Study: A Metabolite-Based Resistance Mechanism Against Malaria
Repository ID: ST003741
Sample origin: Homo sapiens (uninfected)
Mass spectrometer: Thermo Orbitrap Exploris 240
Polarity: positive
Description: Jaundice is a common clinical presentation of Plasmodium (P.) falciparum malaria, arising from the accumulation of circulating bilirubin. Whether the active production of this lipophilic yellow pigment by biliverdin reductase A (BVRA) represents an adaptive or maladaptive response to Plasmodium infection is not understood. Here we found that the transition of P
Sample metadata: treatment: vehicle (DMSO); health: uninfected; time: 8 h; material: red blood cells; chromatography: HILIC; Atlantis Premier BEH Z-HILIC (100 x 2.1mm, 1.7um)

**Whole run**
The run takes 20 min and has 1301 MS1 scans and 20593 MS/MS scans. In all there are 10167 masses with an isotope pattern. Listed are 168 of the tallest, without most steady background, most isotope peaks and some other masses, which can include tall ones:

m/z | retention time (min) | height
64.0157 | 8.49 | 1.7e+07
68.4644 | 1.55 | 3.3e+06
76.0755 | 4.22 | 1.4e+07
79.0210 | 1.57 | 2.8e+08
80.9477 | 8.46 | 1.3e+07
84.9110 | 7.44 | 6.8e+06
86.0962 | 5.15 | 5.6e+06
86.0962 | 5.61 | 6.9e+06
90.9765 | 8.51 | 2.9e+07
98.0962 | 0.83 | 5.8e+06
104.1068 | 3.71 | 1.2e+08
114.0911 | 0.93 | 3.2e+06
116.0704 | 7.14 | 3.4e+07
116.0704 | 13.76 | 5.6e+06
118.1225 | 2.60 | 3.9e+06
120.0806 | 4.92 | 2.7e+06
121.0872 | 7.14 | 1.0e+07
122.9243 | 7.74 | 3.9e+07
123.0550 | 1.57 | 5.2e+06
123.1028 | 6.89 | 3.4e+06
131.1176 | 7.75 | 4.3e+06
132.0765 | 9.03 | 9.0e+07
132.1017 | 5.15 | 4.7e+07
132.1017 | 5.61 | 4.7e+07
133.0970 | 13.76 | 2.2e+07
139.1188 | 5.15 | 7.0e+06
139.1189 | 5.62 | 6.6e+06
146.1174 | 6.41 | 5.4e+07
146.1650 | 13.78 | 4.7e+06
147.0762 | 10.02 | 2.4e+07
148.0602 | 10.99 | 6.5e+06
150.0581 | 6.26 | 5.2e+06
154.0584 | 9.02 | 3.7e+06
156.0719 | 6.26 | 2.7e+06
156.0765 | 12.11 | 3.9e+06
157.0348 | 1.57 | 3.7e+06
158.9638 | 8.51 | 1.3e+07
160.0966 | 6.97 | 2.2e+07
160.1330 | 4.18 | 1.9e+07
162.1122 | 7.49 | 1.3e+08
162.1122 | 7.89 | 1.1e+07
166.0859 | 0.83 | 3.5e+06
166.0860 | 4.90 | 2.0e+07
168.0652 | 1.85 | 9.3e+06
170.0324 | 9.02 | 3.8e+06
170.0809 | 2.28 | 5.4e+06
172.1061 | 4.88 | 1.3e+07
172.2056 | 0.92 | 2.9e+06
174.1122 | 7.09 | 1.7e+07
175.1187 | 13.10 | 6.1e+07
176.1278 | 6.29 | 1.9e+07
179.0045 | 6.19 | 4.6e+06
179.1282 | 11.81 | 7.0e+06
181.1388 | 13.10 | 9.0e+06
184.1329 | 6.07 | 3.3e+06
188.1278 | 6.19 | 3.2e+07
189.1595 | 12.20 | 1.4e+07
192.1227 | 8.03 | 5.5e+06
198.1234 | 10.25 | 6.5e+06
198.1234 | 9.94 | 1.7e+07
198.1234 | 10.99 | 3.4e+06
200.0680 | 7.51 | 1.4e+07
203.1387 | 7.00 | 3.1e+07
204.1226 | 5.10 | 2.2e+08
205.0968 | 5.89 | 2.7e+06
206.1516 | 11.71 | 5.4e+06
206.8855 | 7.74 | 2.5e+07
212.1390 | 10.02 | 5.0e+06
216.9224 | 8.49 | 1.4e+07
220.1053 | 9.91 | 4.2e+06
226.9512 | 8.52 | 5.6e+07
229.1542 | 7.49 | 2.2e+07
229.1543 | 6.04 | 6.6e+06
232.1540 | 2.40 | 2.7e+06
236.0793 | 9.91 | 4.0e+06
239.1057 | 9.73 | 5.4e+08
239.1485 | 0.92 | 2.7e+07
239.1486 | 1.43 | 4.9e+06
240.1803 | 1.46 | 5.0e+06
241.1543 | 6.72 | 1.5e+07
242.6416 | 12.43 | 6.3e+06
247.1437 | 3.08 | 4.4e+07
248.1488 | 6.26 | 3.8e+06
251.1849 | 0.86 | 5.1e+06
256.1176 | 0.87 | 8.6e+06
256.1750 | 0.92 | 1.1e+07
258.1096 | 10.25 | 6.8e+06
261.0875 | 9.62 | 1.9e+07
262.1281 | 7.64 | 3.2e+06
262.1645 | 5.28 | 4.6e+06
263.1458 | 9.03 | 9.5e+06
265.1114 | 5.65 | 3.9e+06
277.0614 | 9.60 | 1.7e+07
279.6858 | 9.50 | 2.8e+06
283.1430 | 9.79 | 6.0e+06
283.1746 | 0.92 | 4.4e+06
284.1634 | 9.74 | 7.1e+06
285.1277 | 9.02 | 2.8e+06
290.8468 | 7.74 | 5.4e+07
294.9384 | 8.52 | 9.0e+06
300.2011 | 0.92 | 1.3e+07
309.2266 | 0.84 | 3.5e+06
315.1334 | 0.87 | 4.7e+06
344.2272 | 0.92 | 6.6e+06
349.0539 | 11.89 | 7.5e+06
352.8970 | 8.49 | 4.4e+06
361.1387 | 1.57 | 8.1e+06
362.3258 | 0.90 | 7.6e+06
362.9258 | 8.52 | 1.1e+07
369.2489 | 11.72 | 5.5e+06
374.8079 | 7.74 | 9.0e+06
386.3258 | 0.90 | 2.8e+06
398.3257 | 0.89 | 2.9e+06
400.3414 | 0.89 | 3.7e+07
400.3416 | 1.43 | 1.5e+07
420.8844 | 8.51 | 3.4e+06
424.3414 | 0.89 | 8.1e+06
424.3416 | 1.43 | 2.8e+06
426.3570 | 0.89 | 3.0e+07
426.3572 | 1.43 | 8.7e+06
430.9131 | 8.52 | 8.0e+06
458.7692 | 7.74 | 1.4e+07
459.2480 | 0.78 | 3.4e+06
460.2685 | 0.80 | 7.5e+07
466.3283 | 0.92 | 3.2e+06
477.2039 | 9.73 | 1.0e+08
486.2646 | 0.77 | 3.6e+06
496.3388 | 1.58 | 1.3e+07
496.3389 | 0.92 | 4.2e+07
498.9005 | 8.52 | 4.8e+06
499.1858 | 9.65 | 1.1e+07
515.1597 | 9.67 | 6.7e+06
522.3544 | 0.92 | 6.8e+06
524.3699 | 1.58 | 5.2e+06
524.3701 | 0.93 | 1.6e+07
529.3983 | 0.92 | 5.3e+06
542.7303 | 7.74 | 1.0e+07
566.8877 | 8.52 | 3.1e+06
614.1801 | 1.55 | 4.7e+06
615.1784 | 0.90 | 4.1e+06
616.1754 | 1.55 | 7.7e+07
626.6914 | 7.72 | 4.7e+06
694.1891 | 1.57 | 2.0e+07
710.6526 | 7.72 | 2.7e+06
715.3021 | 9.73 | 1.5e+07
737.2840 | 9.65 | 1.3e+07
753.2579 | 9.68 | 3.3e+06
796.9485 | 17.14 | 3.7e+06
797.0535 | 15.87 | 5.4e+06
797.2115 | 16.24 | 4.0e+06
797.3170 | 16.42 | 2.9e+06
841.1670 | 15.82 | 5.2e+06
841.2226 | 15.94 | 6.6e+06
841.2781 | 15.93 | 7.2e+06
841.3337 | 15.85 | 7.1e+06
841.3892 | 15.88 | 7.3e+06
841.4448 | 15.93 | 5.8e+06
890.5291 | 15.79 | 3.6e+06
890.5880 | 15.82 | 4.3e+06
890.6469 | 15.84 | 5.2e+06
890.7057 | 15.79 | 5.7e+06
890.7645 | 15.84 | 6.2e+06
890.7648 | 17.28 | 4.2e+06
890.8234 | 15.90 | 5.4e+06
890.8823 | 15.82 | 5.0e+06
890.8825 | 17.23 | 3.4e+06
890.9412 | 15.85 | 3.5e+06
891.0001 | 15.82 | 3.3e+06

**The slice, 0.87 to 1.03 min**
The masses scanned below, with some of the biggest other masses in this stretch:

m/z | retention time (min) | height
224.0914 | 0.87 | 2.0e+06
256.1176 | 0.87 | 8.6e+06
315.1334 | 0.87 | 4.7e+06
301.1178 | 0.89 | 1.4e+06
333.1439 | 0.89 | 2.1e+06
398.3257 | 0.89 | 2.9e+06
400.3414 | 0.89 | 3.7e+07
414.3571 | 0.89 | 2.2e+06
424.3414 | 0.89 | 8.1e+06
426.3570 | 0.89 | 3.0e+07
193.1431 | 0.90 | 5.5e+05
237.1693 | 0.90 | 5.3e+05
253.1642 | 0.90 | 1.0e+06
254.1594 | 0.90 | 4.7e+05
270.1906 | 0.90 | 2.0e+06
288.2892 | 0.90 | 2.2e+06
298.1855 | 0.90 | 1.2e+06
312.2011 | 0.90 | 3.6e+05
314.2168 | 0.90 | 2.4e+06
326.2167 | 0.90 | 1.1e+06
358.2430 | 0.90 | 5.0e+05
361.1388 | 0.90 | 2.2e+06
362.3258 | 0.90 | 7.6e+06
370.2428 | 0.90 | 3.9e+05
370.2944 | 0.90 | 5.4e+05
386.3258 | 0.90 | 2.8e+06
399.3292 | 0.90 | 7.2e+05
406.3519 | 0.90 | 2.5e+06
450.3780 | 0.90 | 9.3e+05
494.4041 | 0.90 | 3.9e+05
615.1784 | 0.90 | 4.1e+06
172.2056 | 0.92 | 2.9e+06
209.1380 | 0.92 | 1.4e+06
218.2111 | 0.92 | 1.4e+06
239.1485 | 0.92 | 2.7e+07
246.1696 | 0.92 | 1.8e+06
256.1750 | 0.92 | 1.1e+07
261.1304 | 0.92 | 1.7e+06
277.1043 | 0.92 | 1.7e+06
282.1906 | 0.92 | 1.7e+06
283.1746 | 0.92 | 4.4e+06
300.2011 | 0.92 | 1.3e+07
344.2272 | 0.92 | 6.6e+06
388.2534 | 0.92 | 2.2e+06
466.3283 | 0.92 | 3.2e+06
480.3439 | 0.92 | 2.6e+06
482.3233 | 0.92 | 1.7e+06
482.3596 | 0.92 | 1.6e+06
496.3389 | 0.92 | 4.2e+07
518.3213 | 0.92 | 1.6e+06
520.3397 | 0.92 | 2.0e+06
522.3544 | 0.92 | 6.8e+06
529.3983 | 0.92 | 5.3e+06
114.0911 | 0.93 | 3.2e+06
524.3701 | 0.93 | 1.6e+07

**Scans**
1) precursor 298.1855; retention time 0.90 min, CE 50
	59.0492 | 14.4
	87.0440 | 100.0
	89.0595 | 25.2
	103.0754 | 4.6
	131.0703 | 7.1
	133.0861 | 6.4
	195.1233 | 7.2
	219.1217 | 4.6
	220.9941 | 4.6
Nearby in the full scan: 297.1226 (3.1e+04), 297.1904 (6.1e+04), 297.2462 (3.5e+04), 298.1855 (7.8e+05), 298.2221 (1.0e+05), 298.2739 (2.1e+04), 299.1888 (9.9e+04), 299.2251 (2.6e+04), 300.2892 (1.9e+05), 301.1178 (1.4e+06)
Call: Ion C12H28NO7+, likely [M+NH4]+ of C12H24O7; structure open.
Possible structures for C12H24O7 [M+NH4]+ (probability):
O=CCOCCOCCOCCOCCOCCO, p=0.18
1,4,7,10,13,16-hexaoxacyclooctadecan-2-ol, OC1COCCOCCOCCOCCOCCO1, p=0.06
something else, p=0.76
Fragment ions:
219.1217: C10H19O5+
195.1233: C8H19O5+
133.0861: C6H13O3+
131.0703: C6H11O3+
103.0754: C5H11O2+
89.0595: C4H9O2+
87.0440: C4H7O2+
59.0492: C3H7O+

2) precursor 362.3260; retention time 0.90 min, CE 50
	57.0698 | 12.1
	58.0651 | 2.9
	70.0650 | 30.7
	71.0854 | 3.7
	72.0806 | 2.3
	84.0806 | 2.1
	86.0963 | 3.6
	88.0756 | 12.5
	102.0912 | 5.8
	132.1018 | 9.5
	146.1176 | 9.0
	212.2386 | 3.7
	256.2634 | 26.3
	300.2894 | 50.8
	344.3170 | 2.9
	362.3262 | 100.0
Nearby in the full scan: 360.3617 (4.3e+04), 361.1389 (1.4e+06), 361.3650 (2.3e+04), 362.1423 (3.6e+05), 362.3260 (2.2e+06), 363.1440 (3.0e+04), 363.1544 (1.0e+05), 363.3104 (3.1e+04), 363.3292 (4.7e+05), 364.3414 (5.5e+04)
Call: Tentatively CCCCCCCCCCCCN(CCOCCO)CCOCCO or a related isomer (C20H43NO4, [M+H]+). Likely class: Organonitrogen compounds.
Fragment ions:
362.3262: C20H44NO4+ (precursor)
300.2894: C18H38NO2+ loss of C2H6O2
256.2634: C16H34NO+
146.1176: C7H16NO2+
132.1018: C6H14NO2+
102.0912: C5H12NO+
88.0756: C4H10NO+
86.0963: C5H12N+
84.0806: C5H10N+
72.0806: C4H10N+
71.0854: C5H11+
70.0650: C4H8N+
58.0651: C3H8N+
57.0698: C4H9+

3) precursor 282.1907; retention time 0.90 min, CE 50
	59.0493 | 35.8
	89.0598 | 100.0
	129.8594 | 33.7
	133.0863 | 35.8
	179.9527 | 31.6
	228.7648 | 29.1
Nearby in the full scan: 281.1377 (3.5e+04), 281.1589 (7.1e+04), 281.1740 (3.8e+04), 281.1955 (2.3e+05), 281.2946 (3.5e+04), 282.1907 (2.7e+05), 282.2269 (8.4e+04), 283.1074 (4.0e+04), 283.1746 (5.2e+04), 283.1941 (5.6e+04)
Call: [M+NH4]+ of C12H24O6; best candidate, uncertain: 18-Crown-6, C1COCCOCCOCCOCCOCCO1.
Possible structures for C12H24O6 [M+NH4]+ (probability):
18-Crown-6, C1COCCOCCOCCOCCOCCO1, p=0.57
something else, p=0.43
Fragment ions:
133.0863: C6H13O3+
89.0598: C4H9O2+
59.0493: C3H7O+

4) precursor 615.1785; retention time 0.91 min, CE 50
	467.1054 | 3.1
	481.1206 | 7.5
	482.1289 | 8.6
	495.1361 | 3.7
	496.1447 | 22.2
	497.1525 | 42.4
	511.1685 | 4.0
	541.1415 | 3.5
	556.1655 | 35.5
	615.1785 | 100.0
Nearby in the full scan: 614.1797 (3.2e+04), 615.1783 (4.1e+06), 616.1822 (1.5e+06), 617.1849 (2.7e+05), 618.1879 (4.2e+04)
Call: Ranked ion formulas (unconfirmed): C27H32N2NaO13+, score 0.65; C33H31N2O8S+, score 0.09. If right, neutral C27H32N2O13, [M+Na]+. Under C27H32N2NaO13+: peaks explained: 541.1415 C24H26N2NaO11+, 511.1685 C24H28N2NaO9+, 497.1525 C23H26N2NaO9+, 496.1447 C22H26NO12+, 495.1361 C23H24N2NaO9+, 482.1289 C21H24NO12+, 481.1206 C22H22N2NaO9+, 467.1054 C21H20N2NaO9+. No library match.

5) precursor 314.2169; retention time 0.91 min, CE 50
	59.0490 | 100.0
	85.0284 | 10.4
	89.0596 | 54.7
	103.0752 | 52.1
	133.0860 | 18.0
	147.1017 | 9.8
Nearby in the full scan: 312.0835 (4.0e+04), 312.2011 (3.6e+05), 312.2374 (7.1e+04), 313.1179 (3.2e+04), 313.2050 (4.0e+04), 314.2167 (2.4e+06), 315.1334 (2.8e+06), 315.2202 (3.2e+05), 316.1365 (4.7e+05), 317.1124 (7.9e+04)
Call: Ion C13H32NO7+, likely [M+NH4]+ of C13H28O7; structure open. Likely class: Organooxygen compounds.
Possible structures for C13H28O7 [M+NH4]+ (probability):
hexaethylene glycol monomethyl ether, COCCOCCOCCOCCOCCOCCO, p=0.43
COCCOCCOCCOCCOCC(OC)OC (in silico), p=0.05
something else, p=0.52
Fragment ions:
147.1017: C7H15O3+
133.0860: C6H13O3+
103.0752: C5H11O2+
89.0596: C4H9O2+
85.0284: C4H5O2+
59.0490: C3H7O+

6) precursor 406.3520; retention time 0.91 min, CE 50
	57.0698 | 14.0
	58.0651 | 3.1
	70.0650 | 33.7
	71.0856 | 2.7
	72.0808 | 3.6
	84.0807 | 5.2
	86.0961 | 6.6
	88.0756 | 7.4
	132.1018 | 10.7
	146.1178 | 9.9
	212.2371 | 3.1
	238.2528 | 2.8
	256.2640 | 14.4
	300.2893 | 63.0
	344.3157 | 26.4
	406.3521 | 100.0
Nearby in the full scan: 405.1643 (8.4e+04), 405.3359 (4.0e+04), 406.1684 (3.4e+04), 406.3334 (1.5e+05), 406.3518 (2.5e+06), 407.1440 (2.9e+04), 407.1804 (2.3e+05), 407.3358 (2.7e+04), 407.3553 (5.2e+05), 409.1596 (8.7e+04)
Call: The ion is C22H48NO5+. Likely class: Organonitrogen compounds.
Fragment ions:
406.3521: C22H48NO5+ (precursor)
344.3157: C20H42NO3+ loss of C2H6O2
300.2893: C18H38NO2+
256.2640: C16H34NO+
212.2371: C14H30N+
146.1178: C7H16NO2+
132.1018: C6H14NO2+
88.0756: C4H10NO+
86.0961: C5H12N+
84.0807: C5H10N+
72.0808: C4H10N+
71.0856: C5H11+
70.0650: C4H8N+
58.0651: C3H8N+
57.0698: C4H9+

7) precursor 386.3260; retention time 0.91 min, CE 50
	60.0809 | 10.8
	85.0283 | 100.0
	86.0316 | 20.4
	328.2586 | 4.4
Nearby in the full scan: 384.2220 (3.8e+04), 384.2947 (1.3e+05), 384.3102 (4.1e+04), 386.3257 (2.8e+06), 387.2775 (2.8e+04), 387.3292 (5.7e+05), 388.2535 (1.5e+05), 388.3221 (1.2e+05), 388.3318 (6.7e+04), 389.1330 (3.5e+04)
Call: The ion is C22H44NO4+. Likely class: Fatty Acyls.
Fragment ions:
85.0283: C4H5O2+
60.0809: C3H10N+

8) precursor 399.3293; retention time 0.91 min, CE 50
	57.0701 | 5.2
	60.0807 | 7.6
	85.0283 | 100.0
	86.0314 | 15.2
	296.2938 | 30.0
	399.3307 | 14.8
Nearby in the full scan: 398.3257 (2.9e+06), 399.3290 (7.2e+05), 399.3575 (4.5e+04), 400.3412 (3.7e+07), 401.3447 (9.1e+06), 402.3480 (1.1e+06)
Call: The ion is C23H44NO4+. The selected precursor is its M+1 isotope peak.

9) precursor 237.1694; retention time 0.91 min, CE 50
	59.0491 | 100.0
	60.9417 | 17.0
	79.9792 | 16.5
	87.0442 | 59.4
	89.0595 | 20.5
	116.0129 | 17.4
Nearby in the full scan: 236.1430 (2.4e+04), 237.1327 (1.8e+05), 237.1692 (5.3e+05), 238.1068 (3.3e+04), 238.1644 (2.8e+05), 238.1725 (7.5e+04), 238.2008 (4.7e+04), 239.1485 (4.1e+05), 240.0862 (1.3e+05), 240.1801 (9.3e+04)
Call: The ion is C11H25O5+.
Fragment ions:
89.0595: C4H9O2+
87.0442: C4H7O2+
59.0491: C3H7O+

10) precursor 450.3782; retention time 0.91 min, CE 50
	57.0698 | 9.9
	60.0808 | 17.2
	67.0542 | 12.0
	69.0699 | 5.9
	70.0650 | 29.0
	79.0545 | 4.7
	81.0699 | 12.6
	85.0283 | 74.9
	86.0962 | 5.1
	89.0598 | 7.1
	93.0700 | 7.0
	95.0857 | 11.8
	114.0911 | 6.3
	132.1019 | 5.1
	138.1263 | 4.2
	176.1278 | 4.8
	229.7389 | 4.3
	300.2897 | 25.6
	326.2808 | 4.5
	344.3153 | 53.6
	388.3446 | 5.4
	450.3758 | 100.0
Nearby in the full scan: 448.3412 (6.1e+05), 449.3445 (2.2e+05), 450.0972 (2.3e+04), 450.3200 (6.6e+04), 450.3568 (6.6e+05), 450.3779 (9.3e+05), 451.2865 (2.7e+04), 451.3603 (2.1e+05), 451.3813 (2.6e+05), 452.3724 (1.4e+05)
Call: Ranked ion formulas (unconfirmed): C24H52NO6+, score 0.87. Under C24H52NO6+: assigned ions: 344.3153 C20H42NO3+, 300.2897 C18H38NO2+, 176.1278 C8H18NO3+, 95.0857 C7H11+, 93.0700 C7H9+, 85.0283 C4H5O2+, 81.0699 C6H9+, 79.0545 C6H7+, 69.0699 C5H9+, 67.0542 C5H7+, 57.0698 C4H9+. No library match.

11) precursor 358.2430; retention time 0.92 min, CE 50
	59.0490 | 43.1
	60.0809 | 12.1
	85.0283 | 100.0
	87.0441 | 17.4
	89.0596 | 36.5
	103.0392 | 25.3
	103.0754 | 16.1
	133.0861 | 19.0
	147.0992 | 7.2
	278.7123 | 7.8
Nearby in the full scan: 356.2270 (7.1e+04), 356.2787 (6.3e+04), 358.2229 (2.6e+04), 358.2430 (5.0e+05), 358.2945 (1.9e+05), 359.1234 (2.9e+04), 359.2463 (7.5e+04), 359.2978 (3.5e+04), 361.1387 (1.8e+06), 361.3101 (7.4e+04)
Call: [M+NH4]+ of C15H32O8; best candidate, uncertain: COCCOCCOCCOCCOCCOCCOCCO.
Possible structures for C15H32O8 [M+NH4]+ (probability):
COCCOCCOCCOCCOCCOCCOCCO, p=0.63
something else, p=0.37
Fragment ions:
133.0861: C6H13O3+
103.0754: C5H11O2+
103.0392: C4H7O3+
89.0596: C4H9O2+
87.0441: C4H7O2+
85.0283: C4H5O2+
59.0490: C3H7O+

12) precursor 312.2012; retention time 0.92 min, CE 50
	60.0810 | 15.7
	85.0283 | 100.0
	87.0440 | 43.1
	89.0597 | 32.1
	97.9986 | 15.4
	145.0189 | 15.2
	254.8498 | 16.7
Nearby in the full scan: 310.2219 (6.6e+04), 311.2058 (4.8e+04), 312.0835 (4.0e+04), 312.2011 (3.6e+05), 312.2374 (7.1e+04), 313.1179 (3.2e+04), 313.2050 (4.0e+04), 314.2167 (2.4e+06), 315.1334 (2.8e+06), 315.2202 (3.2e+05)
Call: Ion formula probably C13H30NO7+. A better scan would help confirm this.
Fragment ions:
89.0597: C4H9O2+
87.0440: C4H7O2+
85.0283: C4H5O2+
60.0810: C3H10N+

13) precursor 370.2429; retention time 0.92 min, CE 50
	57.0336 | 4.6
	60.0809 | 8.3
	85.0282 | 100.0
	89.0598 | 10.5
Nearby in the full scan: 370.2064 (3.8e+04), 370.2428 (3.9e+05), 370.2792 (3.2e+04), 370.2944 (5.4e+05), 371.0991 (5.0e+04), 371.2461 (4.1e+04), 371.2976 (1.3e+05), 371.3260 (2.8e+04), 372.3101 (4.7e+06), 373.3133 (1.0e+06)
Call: Ion C16H36NO8+, likely [M+NH4]+ of C16H32O8; structure open. A better scan would help confirm this. The spectrum may be mixed.
Possible structures (probability):
1,4,7,10,13,16,19,22-octaoxacyclotetracosane, C1COCCOCCOCCOCCOCCOCCOCCO1 as [M+NH4]+, p=0.31
NCCOCCOCCOCCOCCOCCOCCOCCO as [M+H]+, p=0.04
something else, p=0.65
Fragment ions:
89.0598: C4H9O2+
85.0282: C4H5O2+
57.0336: C3H5O+

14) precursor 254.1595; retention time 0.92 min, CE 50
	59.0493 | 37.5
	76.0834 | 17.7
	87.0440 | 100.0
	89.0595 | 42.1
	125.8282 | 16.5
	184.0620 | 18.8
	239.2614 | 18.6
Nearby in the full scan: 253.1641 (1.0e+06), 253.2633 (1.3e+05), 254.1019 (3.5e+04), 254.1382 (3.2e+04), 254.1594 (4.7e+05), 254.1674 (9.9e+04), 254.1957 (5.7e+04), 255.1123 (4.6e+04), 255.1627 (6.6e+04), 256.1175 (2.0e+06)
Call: Ion formula probably C10H24NO6+.
Fragment ions:
89.0595: C4H9O2+
87.0440: C4H7O2+
59.0493: C3H7O+

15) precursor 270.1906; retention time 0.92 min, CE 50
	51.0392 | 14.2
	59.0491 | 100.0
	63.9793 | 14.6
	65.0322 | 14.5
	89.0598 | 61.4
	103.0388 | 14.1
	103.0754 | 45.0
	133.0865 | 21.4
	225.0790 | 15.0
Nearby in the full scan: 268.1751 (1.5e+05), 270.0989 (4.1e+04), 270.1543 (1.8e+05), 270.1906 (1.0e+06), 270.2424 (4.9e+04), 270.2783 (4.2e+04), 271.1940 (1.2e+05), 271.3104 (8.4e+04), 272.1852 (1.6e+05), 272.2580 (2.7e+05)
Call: [M+NH4]+ of C11H24O6, probably 2,5,8,11,14-Pentaoxahexadecan-16-ol, COCCOCCOCCOCCOCCO. Likely class: Organooxygen compounds.
Possible structures for C11H24O6 [M+NH4]+ (probability):
2,5,8,11,14-Pentaoxahexadecan-16-ol, COCCOCCOCCOCCOCCO, p=0.88
something else, p=0.12
Fragment ions:
133.0865: C6H13O3+
103.0754: C5H11O2+
103.0388: C4H7O3+
89.0598: C4H9O2+
59.0491: C3H7O+

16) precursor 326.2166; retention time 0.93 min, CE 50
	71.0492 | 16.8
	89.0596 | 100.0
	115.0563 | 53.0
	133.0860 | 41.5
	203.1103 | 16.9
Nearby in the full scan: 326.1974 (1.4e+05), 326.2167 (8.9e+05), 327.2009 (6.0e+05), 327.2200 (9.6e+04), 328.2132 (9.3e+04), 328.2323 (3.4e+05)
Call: Ion formula probably C14H32NO7+.
Possible structures for C14H28O7 [M+NH4]+ (probability):
21-Crown-7, C1COCCOCCOCCOCCOCCOCCO1, p=0.14
something else, p=0.86
Fragment ions:
133.0860: C6H13O3+
89.0596: C4H9O2+
71.0492: C4H7O+

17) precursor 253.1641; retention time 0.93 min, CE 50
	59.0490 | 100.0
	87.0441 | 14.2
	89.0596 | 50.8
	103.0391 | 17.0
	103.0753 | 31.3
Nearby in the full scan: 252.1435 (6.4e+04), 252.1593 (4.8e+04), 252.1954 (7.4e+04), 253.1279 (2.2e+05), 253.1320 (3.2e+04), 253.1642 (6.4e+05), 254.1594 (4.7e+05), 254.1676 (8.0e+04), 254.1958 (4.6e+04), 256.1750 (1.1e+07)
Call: Comes out with scan 15, and the two masses fit one molecule, C11H24O6, as [M+NH4]+ there and [M+H]+ here. That would make the ion C11H25O6+.
Possible structures for C11H24O6 [M+H]+ (probability):
2,5,8,11,14-Pentaoxahexadecan-16-ol, COCCOCCOCCOCCOCCO, p=0.21
something else, p=0.79
Fragment ions:
103.0753: C5H11O2+
103.0391: C4H7O3+
89.0596: C4H9O2+
87.0441: C4H7O2+
59.0490: C3H7O+

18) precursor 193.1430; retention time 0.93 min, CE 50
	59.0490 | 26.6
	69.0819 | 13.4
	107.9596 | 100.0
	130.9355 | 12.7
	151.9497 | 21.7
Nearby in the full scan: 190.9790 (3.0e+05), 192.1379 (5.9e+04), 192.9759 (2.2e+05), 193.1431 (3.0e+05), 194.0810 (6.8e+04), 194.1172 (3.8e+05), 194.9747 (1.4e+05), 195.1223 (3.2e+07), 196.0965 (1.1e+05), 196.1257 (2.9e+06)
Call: The ion is C9H21O4+. A better scan would help confirm this. Some main peaks are unassigned, so the spectrum may be mixed.

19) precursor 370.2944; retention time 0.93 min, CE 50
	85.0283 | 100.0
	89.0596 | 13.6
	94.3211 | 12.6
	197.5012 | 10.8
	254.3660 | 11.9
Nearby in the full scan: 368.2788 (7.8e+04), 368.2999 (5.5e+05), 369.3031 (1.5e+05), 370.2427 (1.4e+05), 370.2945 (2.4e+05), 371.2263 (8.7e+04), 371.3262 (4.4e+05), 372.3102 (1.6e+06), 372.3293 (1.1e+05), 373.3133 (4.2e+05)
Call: The ion is C21H40NO4+. Likely class: Fatty Acyls.
Fragment ions:
85.0283: C4H5O2+

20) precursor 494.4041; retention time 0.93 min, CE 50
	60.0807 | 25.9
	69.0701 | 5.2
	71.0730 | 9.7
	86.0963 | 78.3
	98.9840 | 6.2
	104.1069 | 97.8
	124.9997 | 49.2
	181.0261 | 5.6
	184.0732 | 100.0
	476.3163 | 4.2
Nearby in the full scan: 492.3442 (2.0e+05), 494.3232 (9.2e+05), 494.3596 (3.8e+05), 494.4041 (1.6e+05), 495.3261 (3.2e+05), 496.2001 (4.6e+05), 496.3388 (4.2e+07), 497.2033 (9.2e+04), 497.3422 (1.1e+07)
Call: Fragments with one fitting formula: 104.1069 C5H14NO+, 86.0963 C5H12N+, 69.0701 C5H9+, 60.0807 C3H10N+. No formula scored well. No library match. The spectrum may be mixed.

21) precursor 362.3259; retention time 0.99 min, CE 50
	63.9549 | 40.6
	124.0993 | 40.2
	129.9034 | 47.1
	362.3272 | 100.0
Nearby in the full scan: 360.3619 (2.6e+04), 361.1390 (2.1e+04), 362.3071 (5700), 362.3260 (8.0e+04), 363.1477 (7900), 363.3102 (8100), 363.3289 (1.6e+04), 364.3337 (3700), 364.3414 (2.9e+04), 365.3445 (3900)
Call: The ion is C20H44NO4+. A better scan would help confirm this. Some main peaks are unassigned, so the spectrum may be mixed.

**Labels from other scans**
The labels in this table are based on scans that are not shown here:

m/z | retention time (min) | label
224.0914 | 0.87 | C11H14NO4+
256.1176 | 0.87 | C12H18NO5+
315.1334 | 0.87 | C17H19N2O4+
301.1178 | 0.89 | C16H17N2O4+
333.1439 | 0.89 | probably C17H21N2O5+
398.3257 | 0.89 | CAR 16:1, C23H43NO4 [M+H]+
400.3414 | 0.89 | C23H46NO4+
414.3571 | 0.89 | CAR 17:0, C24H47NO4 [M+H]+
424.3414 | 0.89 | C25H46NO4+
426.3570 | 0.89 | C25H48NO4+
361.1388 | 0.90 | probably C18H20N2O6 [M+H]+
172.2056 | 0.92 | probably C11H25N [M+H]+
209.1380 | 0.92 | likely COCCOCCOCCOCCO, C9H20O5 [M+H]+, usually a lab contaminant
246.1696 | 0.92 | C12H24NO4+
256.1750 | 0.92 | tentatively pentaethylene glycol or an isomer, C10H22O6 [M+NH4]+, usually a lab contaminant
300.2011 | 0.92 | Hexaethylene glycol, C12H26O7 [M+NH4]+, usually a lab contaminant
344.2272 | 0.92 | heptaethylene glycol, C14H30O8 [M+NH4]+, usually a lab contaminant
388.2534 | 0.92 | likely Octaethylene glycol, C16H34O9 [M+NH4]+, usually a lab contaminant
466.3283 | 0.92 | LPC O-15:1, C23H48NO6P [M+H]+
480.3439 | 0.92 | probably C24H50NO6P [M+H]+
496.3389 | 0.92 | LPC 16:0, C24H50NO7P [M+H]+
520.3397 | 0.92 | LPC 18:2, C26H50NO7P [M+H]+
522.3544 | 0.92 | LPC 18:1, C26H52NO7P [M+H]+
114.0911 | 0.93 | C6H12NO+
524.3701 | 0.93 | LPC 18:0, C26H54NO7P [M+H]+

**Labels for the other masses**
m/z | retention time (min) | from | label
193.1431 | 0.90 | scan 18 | probably C9H21O4+ (the spectrum may be mixed)
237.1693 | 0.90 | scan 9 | C11H25O5+
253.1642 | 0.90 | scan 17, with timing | probably [M+H]+ of the molecule that gives 270.1906 (likely 2,5,8,11,14-Pentaoxahexadecan-16-ol), usually a lab contaminant
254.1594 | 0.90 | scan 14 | tentatively C10H24NO6+
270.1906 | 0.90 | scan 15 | likely 2,5,8,11,14-Pentaoxahexadecan-16-ol, C11H24O6 [M+NH4]+, usually a lab contaminant
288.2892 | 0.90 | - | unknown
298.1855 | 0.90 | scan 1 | probably C12H24O7 [M+NH4]+
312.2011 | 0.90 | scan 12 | tentatively C13H30NO7+
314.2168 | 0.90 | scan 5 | probably C13H28O7 [M+NH4]+
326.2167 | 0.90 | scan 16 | tentatively C14H32NO7+
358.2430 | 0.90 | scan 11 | tentatively COCCOCCOCCOCCOCCOCCOCCO, C15H32O8 [M+NH4]+, usually a lab contaminant
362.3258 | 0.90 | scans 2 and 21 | tentatively CCCCCCCCCCCCN(CCOCCO)CCOCCO or an isomer, C20H43NO4 [M+H]+, usually a lab contaminant
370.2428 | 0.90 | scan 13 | probably C16H32O8 [M+NH4]+ (the spectrum may be mixed)
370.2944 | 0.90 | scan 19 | C21H40NO4+
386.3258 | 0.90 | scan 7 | C22H44NO4+
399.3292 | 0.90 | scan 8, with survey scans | probably an isotope peak of 398.3257
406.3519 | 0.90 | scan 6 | C22H48NO5+
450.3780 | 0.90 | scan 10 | unknown
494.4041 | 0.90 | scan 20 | unknown
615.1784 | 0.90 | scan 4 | unknown
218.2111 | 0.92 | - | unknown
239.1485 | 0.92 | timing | probably [M+H]+ of the molecule that gives 256.1750 (tentatively pentaethylene glycol or an isomer), usually a lab contaminant
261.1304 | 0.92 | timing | probably [M+Na]+ of the molecule that gives 256.1750 (tentatively pentaethylene glycol or an isomer), usually a lab contaminant
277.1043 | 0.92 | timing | probably [M+K]+ of the molecule that gives 256.1750 (tentatively pentaethylene glycol or an isomer), usually a lab contaminant
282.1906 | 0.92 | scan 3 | tentatively 18-Crown-6, C12H24O6 [M+NH4]+, usually a lab contaminant
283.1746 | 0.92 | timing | probably [M+H]+ of the molecule that gives 300.2011 (Hexaethylene glycol), usually a lab contaminant
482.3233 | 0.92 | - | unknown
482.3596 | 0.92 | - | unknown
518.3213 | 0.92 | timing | probably [M+Na]+ of the molecule that gives 496.3389 (LPC 16:0)
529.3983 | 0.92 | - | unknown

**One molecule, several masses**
- At 0.90 min, 2 masses probably come from one molecule, likely 2,5,8,11,14-Pentaoxahexadecan-16-ol (C11H24O6), usually a lab contaminant: 270.1906 [M+NH4]+ and 253.1642 [M+H]+.
- At 0.92 min, 2 masses probably come from one molecule, LPC 16:0 (C24H50NO7P): 496.3389 [M+H]+ and 518.3213 [M+Na]+.
- At 0.92 min, 2 masses probably come from one molecule, Hexaethylene glycol (C12H26O7), usually a lab contaminant: 300.2011 [M+NH4]+ and 283.1746 [M+H]+.
- At 0.92 min, 4 masses probably come from one molecule, tentatively pentaethylene glycol or an isomer (C10H22O6), usually a lab contaminant: 256.1750 [M+NH4]+, 239.1485 [M+H]+, 261.1304 [M+Na]+ and 277.1043 [M+K]+.